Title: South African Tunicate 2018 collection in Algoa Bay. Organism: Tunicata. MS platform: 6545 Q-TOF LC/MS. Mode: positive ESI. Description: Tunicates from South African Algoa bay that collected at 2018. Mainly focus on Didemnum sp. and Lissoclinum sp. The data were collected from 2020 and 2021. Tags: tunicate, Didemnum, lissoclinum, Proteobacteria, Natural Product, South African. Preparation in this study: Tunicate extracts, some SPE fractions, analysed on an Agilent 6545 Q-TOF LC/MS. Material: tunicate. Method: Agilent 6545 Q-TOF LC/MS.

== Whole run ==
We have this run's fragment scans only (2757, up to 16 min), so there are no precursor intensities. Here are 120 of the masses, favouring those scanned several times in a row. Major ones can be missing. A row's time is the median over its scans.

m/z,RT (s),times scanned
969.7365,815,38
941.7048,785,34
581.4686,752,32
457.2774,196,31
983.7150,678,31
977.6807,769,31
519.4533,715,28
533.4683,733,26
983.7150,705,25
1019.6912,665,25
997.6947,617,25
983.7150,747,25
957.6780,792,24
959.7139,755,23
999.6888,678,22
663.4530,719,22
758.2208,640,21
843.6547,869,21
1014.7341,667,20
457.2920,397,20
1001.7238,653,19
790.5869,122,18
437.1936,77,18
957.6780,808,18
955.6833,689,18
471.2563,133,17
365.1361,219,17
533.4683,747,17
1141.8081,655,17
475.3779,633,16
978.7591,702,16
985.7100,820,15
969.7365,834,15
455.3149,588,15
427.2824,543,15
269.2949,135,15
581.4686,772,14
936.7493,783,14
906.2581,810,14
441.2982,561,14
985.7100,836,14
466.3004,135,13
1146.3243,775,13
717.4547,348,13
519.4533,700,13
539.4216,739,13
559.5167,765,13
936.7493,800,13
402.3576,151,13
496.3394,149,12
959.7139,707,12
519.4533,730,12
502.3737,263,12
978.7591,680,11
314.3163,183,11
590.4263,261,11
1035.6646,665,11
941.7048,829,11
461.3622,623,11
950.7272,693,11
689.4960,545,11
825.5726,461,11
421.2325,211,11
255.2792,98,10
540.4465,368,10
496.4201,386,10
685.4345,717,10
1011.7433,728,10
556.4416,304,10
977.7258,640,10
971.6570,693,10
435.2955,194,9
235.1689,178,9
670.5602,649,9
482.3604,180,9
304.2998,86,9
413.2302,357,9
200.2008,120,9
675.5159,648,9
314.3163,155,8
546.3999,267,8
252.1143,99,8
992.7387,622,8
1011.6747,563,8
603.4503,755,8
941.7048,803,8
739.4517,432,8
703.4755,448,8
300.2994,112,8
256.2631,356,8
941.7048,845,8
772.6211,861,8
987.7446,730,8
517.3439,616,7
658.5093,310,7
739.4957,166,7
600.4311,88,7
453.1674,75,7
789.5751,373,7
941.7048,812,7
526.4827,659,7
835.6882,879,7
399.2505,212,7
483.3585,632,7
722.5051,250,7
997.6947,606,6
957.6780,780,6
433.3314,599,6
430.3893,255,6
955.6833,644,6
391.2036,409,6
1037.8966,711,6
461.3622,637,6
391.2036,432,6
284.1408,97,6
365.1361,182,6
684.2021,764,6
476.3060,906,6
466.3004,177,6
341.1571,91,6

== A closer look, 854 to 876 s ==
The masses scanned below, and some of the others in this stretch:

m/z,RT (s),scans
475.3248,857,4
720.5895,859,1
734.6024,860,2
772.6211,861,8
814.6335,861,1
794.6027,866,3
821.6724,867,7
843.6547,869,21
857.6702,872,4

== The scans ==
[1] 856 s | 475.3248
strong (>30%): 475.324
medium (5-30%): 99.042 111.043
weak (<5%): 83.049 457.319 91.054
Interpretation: Low-mass fragments fit 91.054 C7H7+, 83.049 C5H7O+.

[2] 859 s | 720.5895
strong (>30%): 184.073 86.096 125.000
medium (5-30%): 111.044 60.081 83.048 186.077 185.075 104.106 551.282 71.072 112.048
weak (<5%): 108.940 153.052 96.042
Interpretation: [M+H]+ of PC O-32:0, C40H82NO7P (rule-based lipid annotation). Only the total of carbons and double bonds is known.
Peak formulas, by exact mass:
- 60.081 C3H10N+
- 86.096 C5H12N+
- 111.044 C6H7O2+
- 125.000 C2H6O4P+

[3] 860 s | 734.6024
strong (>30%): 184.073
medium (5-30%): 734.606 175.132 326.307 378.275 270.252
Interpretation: Level 3: PC O-33:0 | C41H84NO7P | [M+H]+. Sum composition; the individual chains are not resolved.
Peak formulas, by exact mass:
- 175.132 C9H19O3+
- 378.275 C19H41NO4P+
- 734.606 C41H85NO7P+ (precursor)

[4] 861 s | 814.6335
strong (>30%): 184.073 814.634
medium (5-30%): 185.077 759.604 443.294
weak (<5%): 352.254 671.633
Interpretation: phosphatidylcholine; PC 38:2; C46H88NO8P; [M+H]+.
Peak formulas, by exact mass:
- 671.633 C45H83O3+
- 814.634 C46H89NO8P+ (precursor)

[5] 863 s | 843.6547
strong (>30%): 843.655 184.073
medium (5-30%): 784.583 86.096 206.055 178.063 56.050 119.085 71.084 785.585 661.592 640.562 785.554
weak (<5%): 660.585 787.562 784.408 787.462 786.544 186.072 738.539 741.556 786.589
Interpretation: Ion formula probably C45H93N2NaO8P+. This scan alone may not settle the call. (p = 0.84).
Peak formulas, by exact mass:
- 56.050 C3H6N+
- 86.096 C5H12N+
- 119.085 C9H11+
- 206.055 C5H14NNaO4P+
- 784.583 C42H84NNaO8P+ (C3H9N lost)
- 843.655 C45H93N2NaO8P+ (precursor)

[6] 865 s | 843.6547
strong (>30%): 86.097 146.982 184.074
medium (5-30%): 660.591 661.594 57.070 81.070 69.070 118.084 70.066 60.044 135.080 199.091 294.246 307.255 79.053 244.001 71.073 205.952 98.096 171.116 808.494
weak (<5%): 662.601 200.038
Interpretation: Likely formula C45H93N2O8P ([M+Na]+, ion C45H93N2NaO8P+). (p = 0.76).
Peak formulas, by exact mass:
- 57.070 C4H9+
- 60.044 C2H6NO+
- 69.070 C5H9+
- 79.053 C6H7+
- 81.070 C6H9+
- 86.097 C5H12N+
- 98.096 C6H12N+
- 135.080 C9H11O+
- 146.982 C2H5NaO4P+
- 171.116 C13H15+

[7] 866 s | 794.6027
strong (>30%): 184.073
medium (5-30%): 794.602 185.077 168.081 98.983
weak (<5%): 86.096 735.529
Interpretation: Likely formula C46H84NO7P ([M+H]+, ion C46H85NO7P+). (p = 0.93).
Peak formulas, by exact mass:
- 86.096 C5H12N+
- 98.983 H4O4P+
- 168.081 C12H10N+
- 735.529 C43H76O7P+ (C3H9N lost)
- 794.602 C46H85NO7P+ (precursor)

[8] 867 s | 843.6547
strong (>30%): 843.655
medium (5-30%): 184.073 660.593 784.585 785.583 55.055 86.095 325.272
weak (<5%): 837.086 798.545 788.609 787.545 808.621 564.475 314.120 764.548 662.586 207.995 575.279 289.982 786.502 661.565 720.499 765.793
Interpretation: Ion formula probably C45H93N2NaO8P+. This scan alone may not settle the call. (p = 0.84).
Peak formulas, by exact mass:
- 55.055 C4H7+
- 564.475 C31H67NO5P+
- 784.585 C42H84NNaO8P+ (C3H9N lost)
- 788.609 C42H88NNaO8P+ (C3H5N lost)
- 843.655 C45H93N2NaO8P+ (precursor)

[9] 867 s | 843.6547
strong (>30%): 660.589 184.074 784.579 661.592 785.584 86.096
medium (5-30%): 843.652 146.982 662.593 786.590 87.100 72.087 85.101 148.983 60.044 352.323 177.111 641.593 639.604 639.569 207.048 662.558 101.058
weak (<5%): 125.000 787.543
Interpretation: Likely formula C45H93N2O8P ([M+Na]+, ion C45H93N2NaO8P+). (p = 0.83).
Peak formulas, by exact mass:
- 60.044 C2H6NO+
- 85.101 C6H13+
- 86.096 C5H12N+
- 146.982 C2H5NaO4P+
- 784.579 C42H84NNaO8P+ (C3H9N lost)
- 843.652 C45H93N2NaO8P+ (precursor)

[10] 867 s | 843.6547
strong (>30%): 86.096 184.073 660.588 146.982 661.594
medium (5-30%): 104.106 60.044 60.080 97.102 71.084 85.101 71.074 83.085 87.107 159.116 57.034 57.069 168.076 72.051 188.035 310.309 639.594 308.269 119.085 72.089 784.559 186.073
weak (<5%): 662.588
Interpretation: Likely formula C45H93N2O8P ([M+Na]+, ion C45H93N2NaO8P+). (p = 0.76).
Peak formulas, by exact mass:
- 57.034 C3H5O+
- 57.069 C4H9+
- 60.044 C2H6NO+
- 60.080 C3H10N+
- 83.085 C6H11+
- 85.101 C6H13+
- 86.096 C5H12N+
- 97.102 C7H13+
- 104.106 C5H14NO+
- 119.085 C9H11+
- 146.982 C2H5NaO4P+
- 159.116 C12H15+
- 186.073 C6H13NNaO4+
- 188.035 C10H6NO3+
- 310.309 C20H40NO+

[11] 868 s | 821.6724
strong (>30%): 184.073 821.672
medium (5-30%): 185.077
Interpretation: The ion is C45H94N2O8P+. (p = 0.98) Class: Glycerophospholipids.

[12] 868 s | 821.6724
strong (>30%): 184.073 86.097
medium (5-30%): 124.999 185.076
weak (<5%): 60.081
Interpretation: Ion formula probably C45H94N2O8P+. (p = 0.79).
Peak formulas, by exact mass:
- 60.081 C3H10N+
- 86.097 C5H12N+

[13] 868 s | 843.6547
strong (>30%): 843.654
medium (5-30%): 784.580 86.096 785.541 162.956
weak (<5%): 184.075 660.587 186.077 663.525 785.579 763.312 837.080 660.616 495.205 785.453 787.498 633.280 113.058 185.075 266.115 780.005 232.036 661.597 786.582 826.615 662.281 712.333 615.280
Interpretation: Likely formula C45H93N2O8P ([M+Na]+, ion C45H93N2NaO8P+). This scan alone may not settle the call. (p = 0.80).
Peak formulas, by exact mass:
- 86.096 C5H12N+
- 113.058 C4H10NaO2+
- 784.580 C42H84NNaO8P+ (C3H9N lost)
- 785.579 C41H83N2NaO8P+ (C4H10 lost)
- 843.654 C45H93N2NaO8P+ (precursor)

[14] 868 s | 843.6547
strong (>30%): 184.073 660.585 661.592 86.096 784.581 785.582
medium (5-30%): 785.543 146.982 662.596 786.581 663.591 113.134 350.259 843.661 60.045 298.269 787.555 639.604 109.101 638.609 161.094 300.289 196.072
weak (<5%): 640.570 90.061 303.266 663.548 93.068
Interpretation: Ion formula probably C45H93N2NaO8P+. (p = 0.85).
Peak formulas, by exact mass:
- 60.045 C2H6NO+
- 86.096 C5H12N+
- 109.101 C8H13+
- 146.982 C2H5NaO4P+
- 300.289 C18H38NO2+
- 638.609 C40H80NO4+
- 784.581 C42H84NNaO8P+ (C3H9N lost)
- 785.582 C41H83N2NaO8P+ (C4H10 lost)
- 843.661 C45H93N2NaO8P+ (precursor)

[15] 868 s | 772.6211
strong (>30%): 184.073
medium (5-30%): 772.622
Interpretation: Level 3: PC O-36:2 | C44H86NO7P | [M+H]+.

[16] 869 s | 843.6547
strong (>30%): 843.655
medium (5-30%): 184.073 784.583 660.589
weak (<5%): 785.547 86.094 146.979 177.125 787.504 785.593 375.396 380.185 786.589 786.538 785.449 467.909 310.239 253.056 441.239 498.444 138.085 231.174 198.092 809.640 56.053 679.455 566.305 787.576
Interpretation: Ion formula probably C45H93N2NaO8P+. This scan alone may not settle the call. (p = 0.84).
Peak formulas, by exact mass:
- 177.125 C10H18NaO+
- 198.092 C13H12NO+
- 231.174 C16H23O+
- 253.056 C5H15N2NaO6P+
- 784.583 C42H84NNaO8P+ (C3H9N lost)
- 843.655 C45H93N2NaO8P+ (precursor)

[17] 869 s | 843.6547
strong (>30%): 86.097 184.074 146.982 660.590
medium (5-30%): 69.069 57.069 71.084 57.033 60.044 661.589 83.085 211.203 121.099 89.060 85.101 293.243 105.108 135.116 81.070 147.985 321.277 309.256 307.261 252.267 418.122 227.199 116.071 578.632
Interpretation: Likely formula C45H93N2O8P ([M+Na]+, ion C45H93N2NaO8P+). (p = 0.75).
Peak formulas, by exact mass:
- 57.033 C3H5O+
- 57.069 C4H9+
- 60.044 C2H6NO+
- 69.069 C5H9+
- 81.070 C6H9+
- 83.085 C6H11+
- 85.101 C6H13+
- 86.097 C5H12N+
- 116.071 C5H10NO2+
- 135.116 C10H15+
- 146.982 C2H5NaO4P+
- 293.243 C14H33N2O4+
- 307.261 C18H36NaO2+

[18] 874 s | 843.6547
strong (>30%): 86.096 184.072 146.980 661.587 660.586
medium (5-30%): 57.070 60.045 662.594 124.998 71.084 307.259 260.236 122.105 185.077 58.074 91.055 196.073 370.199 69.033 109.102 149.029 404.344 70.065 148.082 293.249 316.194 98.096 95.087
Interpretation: Likely formula C45H93N2O8P ([M+Na]+, ion C45H93N2NaO8P+). (p = 0.75).
Peak formulas, by exact mass:
- 57.070 C4H9+
- 60.045 C2H6NO+
- 69.033 C4H5O+
- 70.065 C4H8N+
- 86.096 C5H12N+
- 91.055 C7H7+
- 98.096 C6H12N+
- 109.102 C8H13+
- 124.998 C4HN2O3+
- 260.236 C18H30N+
- 293.249 C19H33O2+
- 307.259 C15H35N2O4+

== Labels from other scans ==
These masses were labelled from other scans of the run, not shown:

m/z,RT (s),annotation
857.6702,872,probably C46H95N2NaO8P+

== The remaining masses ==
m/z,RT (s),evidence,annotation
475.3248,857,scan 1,unknown
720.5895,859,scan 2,"PC O-32:0, C40H82NO7P [M+H]+"
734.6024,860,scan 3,"PC O-33:0, C41H84NO7P [M+H]+"
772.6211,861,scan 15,"PC O-36:2, C44H86NO7P [M+H]+"
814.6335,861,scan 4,"PC 38:2, C46H88NO8P [M+H]+"
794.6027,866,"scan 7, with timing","probably C46H84NO7P [M+H]+, though it may just be [M+Na]+ of the molecule that gives 772.6211 (PC O-36:2)"
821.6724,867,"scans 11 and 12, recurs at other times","C45H94N2O8P+ (perhaps background, or a peak's tail)"
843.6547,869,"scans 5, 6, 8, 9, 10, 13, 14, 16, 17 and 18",probably C45H93N2O8P [M+Na]+